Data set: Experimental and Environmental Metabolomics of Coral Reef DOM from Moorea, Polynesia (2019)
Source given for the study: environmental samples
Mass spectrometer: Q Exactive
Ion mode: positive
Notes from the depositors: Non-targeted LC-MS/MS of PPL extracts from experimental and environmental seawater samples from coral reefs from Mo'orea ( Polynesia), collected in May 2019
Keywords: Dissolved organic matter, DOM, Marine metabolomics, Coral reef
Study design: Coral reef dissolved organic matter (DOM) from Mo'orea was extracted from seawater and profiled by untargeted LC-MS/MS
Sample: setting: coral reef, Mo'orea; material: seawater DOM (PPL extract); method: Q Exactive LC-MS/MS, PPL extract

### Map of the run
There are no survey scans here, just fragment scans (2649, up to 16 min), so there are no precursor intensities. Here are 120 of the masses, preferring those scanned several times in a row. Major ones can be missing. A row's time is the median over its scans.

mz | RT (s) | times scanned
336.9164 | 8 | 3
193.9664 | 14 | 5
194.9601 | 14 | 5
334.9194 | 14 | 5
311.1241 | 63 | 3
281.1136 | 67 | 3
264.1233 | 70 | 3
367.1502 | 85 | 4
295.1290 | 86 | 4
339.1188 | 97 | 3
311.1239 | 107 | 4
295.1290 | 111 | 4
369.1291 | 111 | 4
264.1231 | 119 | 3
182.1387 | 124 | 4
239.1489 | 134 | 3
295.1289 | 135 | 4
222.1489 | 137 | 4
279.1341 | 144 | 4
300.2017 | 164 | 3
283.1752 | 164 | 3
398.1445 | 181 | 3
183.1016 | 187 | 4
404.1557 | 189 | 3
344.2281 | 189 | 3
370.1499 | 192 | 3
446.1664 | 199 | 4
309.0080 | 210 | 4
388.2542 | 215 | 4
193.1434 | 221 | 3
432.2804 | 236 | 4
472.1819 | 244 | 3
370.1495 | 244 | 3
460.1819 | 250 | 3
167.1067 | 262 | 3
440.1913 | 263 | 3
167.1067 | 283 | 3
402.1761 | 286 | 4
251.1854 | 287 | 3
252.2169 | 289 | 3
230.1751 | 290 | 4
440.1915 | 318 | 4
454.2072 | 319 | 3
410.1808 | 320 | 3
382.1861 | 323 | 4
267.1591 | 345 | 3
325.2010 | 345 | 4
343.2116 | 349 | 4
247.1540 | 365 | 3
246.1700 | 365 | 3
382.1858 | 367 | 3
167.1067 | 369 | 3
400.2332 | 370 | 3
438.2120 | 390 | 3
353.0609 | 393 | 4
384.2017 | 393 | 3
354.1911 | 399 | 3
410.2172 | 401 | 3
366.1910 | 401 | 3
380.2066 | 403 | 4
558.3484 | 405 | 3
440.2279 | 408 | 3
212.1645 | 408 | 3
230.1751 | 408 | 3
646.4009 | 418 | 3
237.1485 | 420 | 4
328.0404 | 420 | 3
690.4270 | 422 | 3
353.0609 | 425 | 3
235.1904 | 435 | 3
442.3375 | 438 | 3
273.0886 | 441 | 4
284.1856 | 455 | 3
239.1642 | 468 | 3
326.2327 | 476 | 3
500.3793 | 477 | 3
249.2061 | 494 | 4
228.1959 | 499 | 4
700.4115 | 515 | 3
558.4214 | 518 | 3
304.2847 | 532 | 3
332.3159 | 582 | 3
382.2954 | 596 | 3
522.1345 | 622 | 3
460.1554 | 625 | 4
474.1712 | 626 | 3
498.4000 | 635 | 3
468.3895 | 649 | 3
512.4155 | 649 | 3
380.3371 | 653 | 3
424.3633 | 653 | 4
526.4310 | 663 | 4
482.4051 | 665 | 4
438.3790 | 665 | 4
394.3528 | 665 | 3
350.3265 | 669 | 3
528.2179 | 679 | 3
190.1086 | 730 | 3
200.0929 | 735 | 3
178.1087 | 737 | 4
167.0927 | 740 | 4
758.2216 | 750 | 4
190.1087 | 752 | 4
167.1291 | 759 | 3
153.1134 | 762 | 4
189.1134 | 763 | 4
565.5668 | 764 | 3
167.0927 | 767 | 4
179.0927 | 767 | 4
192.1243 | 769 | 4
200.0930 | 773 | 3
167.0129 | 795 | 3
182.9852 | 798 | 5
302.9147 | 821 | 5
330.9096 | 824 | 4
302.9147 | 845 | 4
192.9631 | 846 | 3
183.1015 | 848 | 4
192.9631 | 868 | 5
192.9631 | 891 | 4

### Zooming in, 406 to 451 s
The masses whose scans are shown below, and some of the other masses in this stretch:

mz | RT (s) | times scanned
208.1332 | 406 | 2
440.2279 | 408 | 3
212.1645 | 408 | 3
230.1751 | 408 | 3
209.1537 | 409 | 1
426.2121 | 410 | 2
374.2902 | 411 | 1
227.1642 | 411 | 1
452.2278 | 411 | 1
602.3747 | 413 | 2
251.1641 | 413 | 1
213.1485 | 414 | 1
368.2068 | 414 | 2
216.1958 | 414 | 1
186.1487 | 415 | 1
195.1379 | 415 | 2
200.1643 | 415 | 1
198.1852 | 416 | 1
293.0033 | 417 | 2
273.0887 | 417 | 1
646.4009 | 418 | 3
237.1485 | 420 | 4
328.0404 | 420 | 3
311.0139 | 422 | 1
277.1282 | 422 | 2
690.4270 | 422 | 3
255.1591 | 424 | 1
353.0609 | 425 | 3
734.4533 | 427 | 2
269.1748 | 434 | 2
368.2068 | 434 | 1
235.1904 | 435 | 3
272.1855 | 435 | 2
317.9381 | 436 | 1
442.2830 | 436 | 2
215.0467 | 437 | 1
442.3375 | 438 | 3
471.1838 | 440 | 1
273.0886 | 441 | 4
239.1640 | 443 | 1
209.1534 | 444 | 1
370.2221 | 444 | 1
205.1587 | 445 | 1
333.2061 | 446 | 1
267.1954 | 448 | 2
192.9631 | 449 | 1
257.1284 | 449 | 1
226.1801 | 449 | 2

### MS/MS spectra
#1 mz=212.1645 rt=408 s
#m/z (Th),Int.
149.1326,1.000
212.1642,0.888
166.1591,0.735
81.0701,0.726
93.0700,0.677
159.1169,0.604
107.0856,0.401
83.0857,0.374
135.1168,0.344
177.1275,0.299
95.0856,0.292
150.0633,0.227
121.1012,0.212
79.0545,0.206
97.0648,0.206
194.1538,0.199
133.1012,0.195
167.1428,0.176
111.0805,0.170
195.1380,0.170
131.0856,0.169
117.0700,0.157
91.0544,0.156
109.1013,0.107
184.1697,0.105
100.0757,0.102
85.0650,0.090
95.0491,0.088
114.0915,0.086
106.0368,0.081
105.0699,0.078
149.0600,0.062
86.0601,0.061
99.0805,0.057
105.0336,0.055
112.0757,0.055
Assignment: The ion is C12H22NO2+.
Assigned peaks:
m/z 79.0545 C6H7+
m/z 81.0701 C6H9+
m/z 83.0857 C6H11+
m/z 85.0650 C5H9O+
m/z 86.0601 C4H8NO+
m/z 91.0544 C7H7+
m/z 93.0700 C7H9+
m/z 95.0491 C6H7O+
m/z 95.0856 C7H11+
m/z 97.0648 C6H9O+
m/z 99.0805 C6H11O+
m/z 100.0757 C5H10NO+
m/z 105.0336 C7H5O+
m/z 105.0699 C8H9+
m/z 107.0856 C8H11+
m/z 109.1013 C8H13+
m/z 111.0805 C7H11O+
m/z 112.0757 C6H10NO+
m/z 114.0915 C6H12NO+ loss of C6H10O
m/z 117.0700 C9H9+
m/z 121.1012 C9H13+ loss of C3H9NO2
m/z 131.0856 C10H11+
m/z 133.1012 C10H13+
m/z 135.1168 C10H15+ loss of C2H7NO2
m/z 149.1326 C11H17+ loss of CH5NO2
m/z 159.1169 C12H15+ loss of 2 H2O + NH3
m/z 166.1591 C11H20N+ loss of CH2O2
m/z 167.1428 C11H19O+ loss of CH3NO
m/z 177.1275 C12H17O+ loss of H2O + NH3
m/z 184.1697 C11H22NO+ loss of CO
m/z 194.1538 C12H20NO+ loss of H2O
m/z 195.1380 C12H19O2+ loss of NH3
m/z 212.1642 C12H22NO2+ (precursor)

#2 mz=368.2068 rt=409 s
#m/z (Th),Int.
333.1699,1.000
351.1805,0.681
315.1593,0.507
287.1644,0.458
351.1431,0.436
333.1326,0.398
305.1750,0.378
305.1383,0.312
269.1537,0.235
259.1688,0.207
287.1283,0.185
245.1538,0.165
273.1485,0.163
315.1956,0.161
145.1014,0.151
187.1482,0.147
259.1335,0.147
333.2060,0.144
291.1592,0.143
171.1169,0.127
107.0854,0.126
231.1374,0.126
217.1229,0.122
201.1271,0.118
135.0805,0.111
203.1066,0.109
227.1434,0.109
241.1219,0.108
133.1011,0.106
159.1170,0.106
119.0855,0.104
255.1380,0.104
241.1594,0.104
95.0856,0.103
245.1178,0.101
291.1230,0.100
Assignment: C19H30NO6+; most likely C19H26O6 as [M+NH4]+. No structure assigned.
Assigned peaks:
m/z 95.0856 C7H11+
m/z 107.0854 C8H11+
m/z 119.0855 C9H11+
m/z 133.1011 C10H13+
m/z 135.0805 C9H11O+
m/z 145.1014 C11H13+
m/z 159.1170 C12H15+
m/z 171.1169 C13H15+
m/z 187.1482 C14H19+
m/z 201.1271 C14H17O+
m/z 203.1066 C13H15O2+
m/z 217.1229 C14H17O2+
m/z 227.1434 C16H19O+
m/z 231.1374 C15H19O2+
m/z 241.1219 C16H17O2+
m/z 241.1594 C17H21O+
m/z 245.1538 C16H21O2+
m/z 255.1380 C17H19O2+
m/z 259.1335 C16H19O3+
m/z 259.1688 C17H23O2+
m/z 269.1537 C18H21O2+
m/z 273.1485 C17H21O3+
m/z 287.1283 C17H19O4+
m/z 287.1644 C18H23O3+
m/z 291.1230 C16H19O5+
m/z 291.1592 C17H23O4+ loss of C2H7NO2
m/z 305.1383 C17H21O5+
m/z 305.1750 C18H25O4+ loss of CH5NO2
m/z 315.1593 C19H23O4+ loss of 2 H2O + NH3
m/z 333.1699 C19H25O5+ loss of H2O + NH3
m/z 351.1805 C19H27O6+ loss of NH3

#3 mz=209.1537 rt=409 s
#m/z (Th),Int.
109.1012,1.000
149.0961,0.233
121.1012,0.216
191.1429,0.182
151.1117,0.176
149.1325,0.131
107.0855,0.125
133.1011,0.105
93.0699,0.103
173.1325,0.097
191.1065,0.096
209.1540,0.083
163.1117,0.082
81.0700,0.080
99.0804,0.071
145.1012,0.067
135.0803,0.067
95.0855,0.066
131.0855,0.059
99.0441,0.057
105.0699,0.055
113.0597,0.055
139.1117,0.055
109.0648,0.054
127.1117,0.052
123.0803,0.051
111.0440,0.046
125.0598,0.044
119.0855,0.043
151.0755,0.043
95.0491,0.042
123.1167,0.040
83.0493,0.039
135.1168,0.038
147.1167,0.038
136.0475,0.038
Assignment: The ion is C13H21O2+.
Assigned peaks:
m/z 81.0700 C6H9+
m/z 93.0699 C7H9+
m/z 95.0491 C6H7O+
m/z 95.0855 C7H11+
m/z 99.0441 C5H7O2+
m/z 99.0804 C6H11O+
m/z 105.0699 C8H9+
m/z 107.0855 C8H11+
m/z 109.0648 C7H9O+
m/z 109.1012 C8H13+
m/z 111.0440 C6H7O2+ loss of C7H14
m/z 113.0597 C6H9O2+ loss of C7H12
m/z 119.0855 C9H11+ loss of C4H10O2
m/z 121.1012 C9H13+ loss of C4H8O2
m/z 123.0803 C8H11O+ loss of C5H10O
m/z 125.0598 C7H9O2+ loss of C6H12
m/z 127.1117 C8H15O+ loss of C5H6O
m/z 131.0855 C10H11+
m/z 133.1011 C10H13+ loss of C3H8O2
m/z 135.0803 C9H11O+ loss of C4H10O
m/z 139.1117 C9H15O+ loss of C4H6O
m/z 145.1012 C11H13+
m/z 149.0961 C10H13O+ loss of C3H8O
m/z 149.1325 C11H17+ loss of C2H4O2
m/z 151.0755 C9H11O2+ loss of C4H10
m/z 151.1117 C10H15O+ loss of C3H6O
m/z 163.1117 C11H15O+ loss of C2H6O
m/z 173.1325 C13H17+ loss of 2 H2O
m/z 191.1429 C13H19O+ loss of H2O
m/z 209.1540 C13H21O2+ (precursor)

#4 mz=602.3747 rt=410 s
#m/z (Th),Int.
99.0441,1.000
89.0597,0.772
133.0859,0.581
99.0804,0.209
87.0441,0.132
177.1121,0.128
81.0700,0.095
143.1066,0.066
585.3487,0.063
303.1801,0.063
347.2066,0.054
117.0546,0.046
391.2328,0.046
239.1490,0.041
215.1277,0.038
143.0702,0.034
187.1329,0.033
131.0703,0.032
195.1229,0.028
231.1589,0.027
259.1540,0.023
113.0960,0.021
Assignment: C27H56NO13+; most likely C27H52O13 as [M+NH4]+. No structure assigned.
Assigned peaks:
m/z 81.0700 C6H9+
m/z 87.0441 C4H7O2+
m/z 89.0597 C4H9O2+
m/z 99.0441 C5H7O2+
m/z 99.0804 C6H11O+
m/z 117.0546 C5H9O3+
m/z 133.0859 C6H13O3+
m/z 143.1066 C8H15O2+
m/z 177.1121 C8H17O4+
m/z 239.1490 C10H23O6+
m/z 303.1801 C15H27O6+
m/z 585.3487 C27H53O13+ loss of NH3

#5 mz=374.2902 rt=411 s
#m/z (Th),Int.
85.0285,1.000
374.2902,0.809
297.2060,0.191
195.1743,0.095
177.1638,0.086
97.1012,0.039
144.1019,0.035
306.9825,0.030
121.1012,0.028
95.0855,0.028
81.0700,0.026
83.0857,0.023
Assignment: CAR 13:0;O, C20H39NO5, [M+H]+; acylcarnitine by its class-specific fragments.
Assigned peaks:
m/z 85.0285 C4H5O2+
m/z 177.1638 C13H21+
m/z 195.1743 C13H23O+
m/z 297.2060 C17H29O4+
m/z 374.2902 C20H40NO5+ (precursor)

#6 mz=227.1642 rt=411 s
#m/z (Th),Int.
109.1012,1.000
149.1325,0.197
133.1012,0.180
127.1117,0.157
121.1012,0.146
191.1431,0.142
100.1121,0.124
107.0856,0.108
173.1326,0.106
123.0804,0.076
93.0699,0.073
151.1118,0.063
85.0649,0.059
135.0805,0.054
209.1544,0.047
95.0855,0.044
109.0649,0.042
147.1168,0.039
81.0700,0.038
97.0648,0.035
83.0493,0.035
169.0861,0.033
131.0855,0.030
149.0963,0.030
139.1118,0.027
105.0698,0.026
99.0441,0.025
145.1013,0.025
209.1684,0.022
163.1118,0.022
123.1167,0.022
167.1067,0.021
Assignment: C13H23O3+; most likely C13H22O3 as [M+H]+. No structure assigned.
Assigned peaks:
m/z 85.0649 C5H9O+
m/z 93.0699 C7H9+
m/z 95.0855 C7H11+
m/z 107.0856 C8H11+
m/z 109.0649 C7H9O+
m/z 109.1012 C8H13+
m/z 121.1012 C9H13+
m/z 123.0804 C8H11O+
m/z 127.1117 C8H15O+
m/z 133.1012 C10H13+
m/z 149.1325 C11H17+ loss of C2H6O3
m/z 151.1118 C10H15O+ loss of C3H8O2
m/z 173.1326 C13H17+ loss of 3 H2O
m/z 191.1431 C13H19O+ loss of 2 H2O
m/z 209.1544 C13H21O2+ loss of H2O

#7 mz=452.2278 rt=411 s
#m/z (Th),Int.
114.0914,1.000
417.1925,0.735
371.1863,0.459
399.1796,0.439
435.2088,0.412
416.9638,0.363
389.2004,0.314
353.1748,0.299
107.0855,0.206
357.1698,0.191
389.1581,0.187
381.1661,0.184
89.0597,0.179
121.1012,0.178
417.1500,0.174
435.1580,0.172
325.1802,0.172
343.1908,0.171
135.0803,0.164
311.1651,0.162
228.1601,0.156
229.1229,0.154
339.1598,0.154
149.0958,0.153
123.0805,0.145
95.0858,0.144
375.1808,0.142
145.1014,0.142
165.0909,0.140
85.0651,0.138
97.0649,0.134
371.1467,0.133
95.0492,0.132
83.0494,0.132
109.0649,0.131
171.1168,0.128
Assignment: The ion is C23H34NO8+.
Assigned peaks:
m/z 83.0494 C5H7O+
m/z 85.0651 C5H9O+
m/z 89.0597 C4H9O2+
m/z 95.0492 C6H7O+
m/z 95.0858 C7H11+
m/z 97.0649 C6H9O+
m/z 107.0855 C8H11+
m/z 109.0649 C7H9O+
m/z 121.1012 C9H13+
m/z 123.0805 C8H11O+
m/z 135.0803 C9H11O+
m/z 145.1014 C11H13+
m/z 149.0958 C10H13O+
m/z 165.0909 C10H13O2+
m/z 171.1168 C13H15+
m/z 228.1601 C12H22NO3+
m/z 229.1229 C15H17O2+
m/z 311.1651 C20H23O3+
m/z 325.1802 C21H25O3+
m/z 339.1598 C21H23O4+
m/z 343.1908 C21H27O4+
m/z 353.1748 C22H25O4+
m/z 357.1698 C21H25O5+
m/z 371.1863 C22H27O5+
m/z 375.1808 C21H27O6+ loss of C2H7NO2
m/z 399.1796 C23H27O6+ loss of 2 H2O + NH3

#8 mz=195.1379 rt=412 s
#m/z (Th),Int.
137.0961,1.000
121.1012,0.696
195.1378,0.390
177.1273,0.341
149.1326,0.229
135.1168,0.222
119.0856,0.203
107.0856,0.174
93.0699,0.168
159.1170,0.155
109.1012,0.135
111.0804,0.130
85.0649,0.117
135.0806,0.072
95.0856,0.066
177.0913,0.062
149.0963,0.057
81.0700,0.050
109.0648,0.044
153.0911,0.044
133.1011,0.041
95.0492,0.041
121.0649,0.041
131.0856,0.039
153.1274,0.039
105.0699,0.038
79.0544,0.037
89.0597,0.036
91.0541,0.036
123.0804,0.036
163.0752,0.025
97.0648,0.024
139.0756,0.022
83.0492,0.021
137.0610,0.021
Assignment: The ion is C12H19O2+.
Assigned peaks:
m/z 81.0700 C6H9+
m/z 85.0649 C5H9O+
m/z 93.0699 C7H9+
m/z 95.0492 C6H7O+
m/z 95.0856 C7H11+
m/z 107.0856 C8H11+ loss of C4H8O2
m/z 109.0648 C7H9O+ loss of C5H10O
m/z 109.1012 C8H13+ loss of C4H6O2
m/z 111.0804 C7H11O+ loss of C5H8O
m/z 119.0856 C9H11+ loss of C3H8O2
m/z 121.0649 C8H9O+ loss of C4H10O
m/z 121.1012 C9H13+ loss of C3H6O2
m/z 133.1011 C10H13+ loss of C2H6O2
m/z 135.0806 C9H11O+ loss of C3H8O
m/z 135.1168 C10H15+ loss of C2H4O2
m/z 137.0961 C9H13O+ loss of C3H6O
m/z 149.0963 C10H13O+ loss of C2H6O
m/z 149.1326 C11H17+ loss of CH2O2
m/z 153.0911 C9H13O2+ loss of C3H6
m/z 159.1170 C12H15+ loss of 2 H2O
m/z 177.1273 C12H17O+ loss of H2O
m/z 195.1378 C12H19O2+ (precursor)

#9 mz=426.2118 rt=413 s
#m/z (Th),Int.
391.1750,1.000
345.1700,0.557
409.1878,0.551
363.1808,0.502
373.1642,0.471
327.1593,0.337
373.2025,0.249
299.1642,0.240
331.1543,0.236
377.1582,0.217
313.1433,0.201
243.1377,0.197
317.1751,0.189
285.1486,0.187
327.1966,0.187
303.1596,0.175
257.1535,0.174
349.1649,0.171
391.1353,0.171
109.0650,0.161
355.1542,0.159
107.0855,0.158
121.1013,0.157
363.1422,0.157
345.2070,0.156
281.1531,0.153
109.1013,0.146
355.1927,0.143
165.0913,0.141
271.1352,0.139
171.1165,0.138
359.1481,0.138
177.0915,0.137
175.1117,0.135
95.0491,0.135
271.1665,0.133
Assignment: C21H32NO8+; most likely C21H28O8 as [M+NH4]+. No structure assigned.
Assigned peaks:
m/z 95.0491 C6H7O+
m/z 107.0855 C8H11+
m/z 109.0650 C7H9O+
m/z 109.1013 C8H13+
m/z 121.1013 C9H13+
m/z 165.0913 C10H13O2+
m/z 171.1165 C13H15+
m/z 175.1117 C12H15O+
m/z 177.0915 C11H13O2+
m/z 243.1377 C16H19O2+
m/z 257.1535 C17H21O2+
m/z 281.1531 C19H21O2+
m/z 285.1486 C18H21O3+
m/z 299.1642 C19H23O3+
m/z 303.1596 C18H23O4+
m/z 313.1433 C19H21O4+
m/z 317.1751 C19H25O4+
m/z 327.1593 C20H23O4+
m/z 331.1543 C19H23O5+
m/z 345.1700 C20H25O5+
m/z 349.1649 C19H25O6+ loss of C2H7NO2
m/z 355.1542 C21H23O5+
m/z 359.1481 C20H23O6+
m/z 363.1808 C20H27O6+ loss of CH5NO2
m/z 373.1642 C21H25O6+ loss of 2 H2O + NH3
m/z 391.1750 C21H27O7+ loss of H2O + NH3

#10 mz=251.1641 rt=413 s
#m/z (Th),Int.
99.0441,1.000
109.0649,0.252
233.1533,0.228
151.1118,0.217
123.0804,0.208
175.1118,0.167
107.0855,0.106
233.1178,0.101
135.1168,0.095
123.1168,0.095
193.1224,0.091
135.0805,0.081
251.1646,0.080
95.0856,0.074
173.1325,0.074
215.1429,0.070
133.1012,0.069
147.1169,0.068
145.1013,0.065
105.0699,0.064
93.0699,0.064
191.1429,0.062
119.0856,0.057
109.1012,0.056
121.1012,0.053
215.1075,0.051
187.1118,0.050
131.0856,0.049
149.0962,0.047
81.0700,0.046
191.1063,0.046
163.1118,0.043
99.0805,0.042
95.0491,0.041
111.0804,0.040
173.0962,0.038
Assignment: The ion is C15H23O3+.
Assigned peaks:
m/z 81.0700 C6H9+
m/z 93.0699 C7H9+
m/z 95.0491 C6H7O+
m/z 95.0856 C7H11+
m/z 99.0441 C5H7O2+
m/z 99.0805 C6H11O+
m/z 105.0699 C8H9+
m/z 107.0855 C8H11+
m/z 109.0649 C7H9O+
m/z 109.1012 C8H13+
m/z 119.0856 C9H11+
m/z 121.1012 C9H13+
m/z 123.0804 C8H11O+
m/z 123.1168 C9H15+
m/z 131.0856 C10H11+
m/z 133.1012 C10H13+
m/z 135.0805 C9H11O+
m/z 135.1168 C10H15+
m/z 145.1013 C11H13+
m/z 147.1169 C11H15+
m/z 149.0962 C10H13O+
m/z 151.1118 C10H15O+
m/z 163.1118 C11H15O+ loss of C4H8O2
m/z 173.1325 C13H17+ loss of C2H6O3
m/z 175.1118 C12H15O+ loss of C3H8O2
m/z 187.1118 C13H15O+
m/z 191.1063 C12H15O2+ loss of C3H8O
m/z 191.1429 C13H19O+ loss of C2H4O2
m/z 193.1224 C12H17O2+ loss of C3H6O
m/z 215.1429 C15H19O+ loss of 2 H2O
m/z 233.1533 C15H21O2+ loss of H2O
m/z 251.1646 C15H23O3+ (precursor)

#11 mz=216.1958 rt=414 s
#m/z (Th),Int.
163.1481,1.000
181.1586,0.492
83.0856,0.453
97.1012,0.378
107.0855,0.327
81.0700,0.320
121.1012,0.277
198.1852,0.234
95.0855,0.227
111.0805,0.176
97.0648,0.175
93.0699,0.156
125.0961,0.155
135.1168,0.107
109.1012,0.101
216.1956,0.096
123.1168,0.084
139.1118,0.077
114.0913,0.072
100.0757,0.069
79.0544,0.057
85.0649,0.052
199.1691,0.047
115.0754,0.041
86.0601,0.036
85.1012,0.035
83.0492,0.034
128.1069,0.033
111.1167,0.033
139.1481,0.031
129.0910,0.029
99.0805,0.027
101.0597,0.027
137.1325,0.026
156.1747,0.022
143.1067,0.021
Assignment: The ion is C12H26NO2+.
Assigned peaks:
m/z 79.0544 C6H7+
m/z 81.0700 C6H9+
m/z 83.0856 C6H11+
m/z 85.0649 C5H9O+
m/z 93.0699 C7H9+
m/z 95.0855 C7H11+
m/z 97.0648 C6H9O+
m/z 97.1012 C7H13+
m/z 100.0757 C5H10NO+
m/z 107.0855 C8H11+
m/z 109.1012 C8H13+
m/z 111.0805 C7H11O+
m/z 114.0913 C6H12NO+
m/z 115.0754 C6H11O2+
m/z 121.1012 C9H13+
m/z 123.1168 C9H15+
m/z 135.1168 C10H15+
m/z 139.1118 C9H15O+
m/z 163.1481 C12H19+ loss of 2 H2O + NH3
m/z 181.1586 C12H21O+ loss of H2O + NH3
m/z 198.1852 C12H24NO+ loss of H2O
m/z 199.1691 C12H23O2+ loss of NH3
m/z 216.1956 C12H26NO2+ (precursor)

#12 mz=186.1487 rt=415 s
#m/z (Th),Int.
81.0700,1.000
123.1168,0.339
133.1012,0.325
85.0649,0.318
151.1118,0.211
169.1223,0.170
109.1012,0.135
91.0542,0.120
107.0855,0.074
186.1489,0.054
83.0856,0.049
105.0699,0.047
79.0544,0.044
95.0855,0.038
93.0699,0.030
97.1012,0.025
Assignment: The ion is C10H20NO2+.
Assigned peaks:
m/z 79.0544 C6H7+
m/z 81.0700 C6H9+
m/z 83.0856 C6H11+
m/z 85.0649 C5H9O+
m/z 91.0542 C7H7+
m/z 105.0699 C8H9+
m/z 107.0855 C8H11+
m/z 109.1012 C8H13+ loss of C2H7NO2
m/z 123.1168 C9H15+ loss of CH5NO2
m/z 133.1012 C10H13+ loss of 2 H2O + NH3
m/z 151.1118 C10H15O+ loss of H2O + NH3
m/z 169.1223 C10H17O2+ loss of NH3
m/z 186.1489 C10H20NO2+ (precursor)

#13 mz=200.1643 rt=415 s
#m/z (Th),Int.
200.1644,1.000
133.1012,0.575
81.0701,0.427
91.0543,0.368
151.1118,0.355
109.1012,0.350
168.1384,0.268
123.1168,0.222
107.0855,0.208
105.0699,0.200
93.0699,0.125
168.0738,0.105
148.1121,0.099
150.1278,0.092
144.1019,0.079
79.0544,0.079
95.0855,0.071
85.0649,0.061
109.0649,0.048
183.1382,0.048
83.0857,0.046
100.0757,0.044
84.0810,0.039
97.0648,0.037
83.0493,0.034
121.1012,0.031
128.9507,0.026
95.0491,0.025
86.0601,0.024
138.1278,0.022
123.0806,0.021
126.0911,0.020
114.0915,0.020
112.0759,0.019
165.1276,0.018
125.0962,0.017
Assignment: The ion is C11H22NO2+.
Assigned peaks:
m/z 79.0544 C6H7+
m/z 81.0701 C6H9+
m/z 83.0493 C5H7O+
m/z 83.0857 C6H11+
m/z 84.0810 C5H10N+
m/z 85.0649 C5H9O+
m/z 86.0601 C4H8NO+
m/z 91.0543 C7H7+
m/z 93.0699 C7H9+
m/z 95.0491 C6H7O+
m/z 95.0855 C7H11+
m/z 97.0648 C6H9O+
m/z 100.0757 C5H10NO+
m/z 105.0699 C8H9+
m/z 107.0855 C8H11+
m/z 109.0649 C7H9O+
m/z 109.1012 C8H13+ loss of C3H9NO2
m/z 121.1012 C9H13+
m/z 123.1168 C9H15+ loss of C2H7NO2
m/z 133.1012 C10H13+
m/z 144.1019 C7H14NO2+ loss of C4H8
m/z 148.1121 C10H14N+
m/z 150.1278 C10H16N+
m/z 151.1118 C10H15O+
m/z 168.1384 C10H18NO+ loss of CH4O
m/z 183.1382 C11H19O2+ loss of NH3
m/z 200.1644 C11H22NO2+ (precursor)

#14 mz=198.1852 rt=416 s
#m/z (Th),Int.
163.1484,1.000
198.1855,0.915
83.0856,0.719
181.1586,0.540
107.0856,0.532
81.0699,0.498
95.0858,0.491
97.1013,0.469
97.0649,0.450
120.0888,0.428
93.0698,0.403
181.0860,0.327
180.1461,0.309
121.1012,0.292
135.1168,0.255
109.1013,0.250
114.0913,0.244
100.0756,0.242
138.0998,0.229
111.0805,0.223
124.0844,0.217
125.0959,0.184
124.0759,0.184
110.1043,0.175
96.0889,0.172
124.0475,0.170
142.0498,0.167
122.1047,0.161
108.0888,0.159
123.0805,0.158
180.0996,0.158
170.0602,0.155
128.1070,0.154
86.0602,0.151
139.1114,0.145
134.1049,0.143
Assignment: The ion is C12H24NO+.
Assigned peaks:
m/z 81.0699 C6H9+
m/z 83.0856 C6H11+
m/z 86.0602 C4H8NO+
m/z 93.0698 C7H9+
m/z 95.0858 C7H11+
m/z 97.0649 C6H9O+
m/z 97.1013 C7H13+
m/z 100.0756 C5H10NO+ loss of C7H14
m/z 107.0856 C8H11+
m/z 109.1013 C8H13+ loss of C4H11NO
m/z 111.0805 C7H11O+ loss of C5H13N
m/z 114.0913 C6H12NO+ loss of C6H12
m/z 121.1012 C9H13+
m/z 125.0959 C8H13O+ loss of C4H11N
m/z 128.1070 C7H14NO+ loss of C5H10
m/z 135.1168 C10H15+
m/z 139.1114 C9H15O+ loss of C3H9N
m/z 163.1484 C12H19+ loss of H2O + NH3
m/z 181.1586 C12H21O+ loss of NH3
m/z 198.1855 C12H24NO+ (precursor)

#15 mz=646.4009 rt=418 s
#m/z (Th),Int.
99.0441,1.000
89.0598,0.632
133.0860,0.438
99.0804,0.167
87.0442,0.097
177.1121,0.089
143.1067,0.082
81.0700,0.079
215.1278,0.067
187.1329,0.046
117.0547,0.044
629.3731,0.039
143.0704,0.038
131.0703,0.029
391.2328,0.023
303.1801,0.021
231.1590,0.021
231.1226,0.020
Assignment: C29H60NO14+; most likely C29H56O14 as [M+NH4]+. No structure assigned. Class: Carboxylic acids and derivatives.
Possible structures for C29H56O14 [M+NH4]+ (probability):
C#CCOCCOCCOCCOCCOCCOCCOCCOCCOCCOCCOCCOCCOCCO: 21%
none of these: 79%
Assigned peaks:
m/z 81.0700 C6H9+
m/z 87.0442 C4H7O2+
m/z 89.0598 C4H9O2+
m/z 99.0441 C5H7O2+
m/z 99.0804 C6H11O+
m/z 117.0547 C5H9O3+
m/z 133.0860 C6H13O3+
m/z 143.1067 C8H15O2+
m/z 177.1121 C8H17O4+
m/z 187.1329 C10H19O3+
m/z 215.1278 C11H19O4+

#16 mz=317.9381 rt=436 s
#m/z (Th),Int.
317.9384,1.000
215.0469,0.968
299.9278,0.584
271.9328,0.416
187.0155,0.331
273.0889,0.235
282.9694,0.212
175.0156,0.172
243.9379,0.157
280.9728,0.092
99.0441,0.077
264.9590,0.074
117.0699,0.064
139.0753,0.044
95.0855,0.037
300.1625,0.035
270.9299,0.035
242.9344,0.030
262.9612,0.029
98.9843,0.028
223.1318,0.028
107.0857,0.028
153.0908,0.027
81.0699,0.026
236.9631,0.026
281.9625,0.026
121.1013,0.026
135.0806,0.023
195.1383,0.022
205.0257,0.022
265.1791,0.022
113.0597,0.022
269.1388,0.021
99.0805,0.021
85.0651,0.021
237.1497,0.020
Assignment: Neutral losses: H2O to 299.9278, CH2O2 to 271.9328, C2H2O3 to 243.9379. By mass alone: 117.0699 C9H9+, 99.0441 C5H7O2+.

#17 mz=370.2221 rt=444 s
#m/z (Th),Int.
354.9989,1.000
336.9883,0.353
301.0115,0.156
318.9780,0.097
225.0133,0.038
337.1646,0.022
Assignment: The ion is C19H32NO6+. This scan alone may not settle the call. Some main peaks are unassigned, so the spectrum may be mixed.

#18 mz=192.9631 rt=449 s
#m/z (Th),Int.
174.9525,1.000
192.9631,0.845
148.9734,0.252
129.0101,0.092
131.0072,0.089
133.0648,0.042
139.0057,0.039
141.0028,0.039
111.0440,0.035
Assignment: Ion formula probably C7H5Cl2O2+. What was isolated is the M+2 isotope of that ion.

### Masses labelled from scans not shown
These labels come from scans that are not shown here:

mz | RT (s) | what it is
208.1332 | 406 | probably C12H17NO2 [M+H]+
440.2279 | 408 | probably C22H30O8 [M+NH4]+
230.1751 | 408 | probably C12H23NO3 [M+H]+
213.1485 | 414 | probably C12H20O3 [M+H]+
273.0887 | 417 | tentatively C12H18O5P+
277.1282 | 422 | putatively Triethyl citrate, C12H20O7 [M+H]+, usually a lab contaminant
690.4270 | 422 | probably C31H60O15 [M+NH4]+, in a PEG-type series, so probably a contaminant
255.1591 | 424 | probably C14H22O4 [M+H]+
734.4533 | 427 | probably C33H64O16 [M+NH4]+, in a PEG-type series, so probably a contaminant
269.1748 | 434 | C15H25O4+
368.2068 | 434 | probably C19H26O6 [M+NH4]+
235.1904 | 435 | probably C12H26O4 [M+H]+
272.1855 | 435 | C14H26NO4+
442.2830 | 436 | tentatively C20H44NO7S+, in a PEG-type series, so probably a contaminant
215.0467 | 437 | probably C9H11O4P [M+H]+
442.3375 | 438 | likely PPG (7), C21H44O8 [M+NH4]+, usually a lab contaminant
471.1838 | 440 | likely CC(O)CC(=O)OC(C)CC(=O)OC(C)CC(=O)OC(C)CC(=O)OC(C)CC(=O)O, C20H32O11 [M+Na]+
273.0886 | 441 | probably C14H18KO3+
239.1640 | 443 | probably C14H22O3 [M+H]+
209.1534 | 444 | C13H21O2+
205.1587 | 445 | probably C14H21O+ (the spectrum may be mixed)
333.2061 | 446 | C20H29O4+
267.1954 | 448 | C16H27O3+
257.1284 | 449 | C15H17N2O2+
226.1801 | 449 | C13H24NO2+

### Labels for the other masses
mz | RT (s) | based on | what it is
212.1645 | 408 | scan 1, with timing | probably [M+H-H2O]+ of the molecule that gives 230.1751 (C12H23NO3)
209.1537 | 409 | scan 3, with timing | probably [M+H-H2O]+ of the molecule that gives 227.1642 (C13H22O3)
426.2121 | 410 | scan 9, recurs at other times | probably C21H28O8 [M+NH4]+ (perhaps background, or a peak's tail)
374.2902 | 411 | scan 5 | CAR 13:0;O, C20H39NO5 [M+H]+
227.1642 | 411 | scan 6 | probably C13H22O3 [M+H]+
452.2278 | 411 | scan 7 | C23H34NO8+
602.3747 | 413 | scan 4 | probably C27H52O13 [M+NH4]+, in a PEG-type series, so probably a contaminant
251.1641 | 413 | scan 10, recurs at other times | C15H23O3+ (perhaps background, or a peak's tail)
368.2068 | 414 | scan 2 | probably C19H26O6 [M+NH4]+
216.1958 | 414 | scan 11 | C12H26NO2+
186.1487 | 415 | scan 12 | C10H20NO2+
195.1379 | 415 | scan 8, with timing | probably [M+H-H2O]+ of the molecule that gives 213.1485 (C12H20O3)
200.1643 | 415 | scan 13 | C11H22NO2+
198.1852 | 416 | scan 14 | C12H24NO+
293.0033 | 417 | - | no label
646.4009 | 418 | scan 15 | probably C29H56O14 [M+NH4]+, in a PEG-type series, so probably a contaminant
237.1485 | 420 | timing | probably [M+H-H2O]+ of the molecule that gives 255.1591 (C14H22O4)
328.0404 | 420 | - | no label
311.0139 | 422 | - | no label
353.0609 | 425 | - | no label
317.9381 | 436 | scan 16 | no label
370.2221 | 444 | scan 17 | probably C19H32NO6+ (the spectrum may be mixed)
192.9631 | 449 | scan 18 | perhaps an isotope peak of C7H5Cl2O2+

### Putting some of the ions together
- At 408 s, 2 masses probably come from one molecule, C12H23NO3: 230.1751 [M+H]+ and 212.1645 [M+H-H2O]+.
- At 411 s, 2 masses probably come from one molecule, C13H22O3: 227.1642 [M+H]+ and 209.1537 [M+H-H2O]+.
- At 414 s, 2 masses probably come from one molecule, C12H20O3: 213.1485 [M+H]+ and 195.1379 [M+H-H2O]+.
- At 424 s, 2 masses probably come from one molecule, C14H22O4: 255.1591 [M+H]+ and 237.1485 [M+H-H2O]+.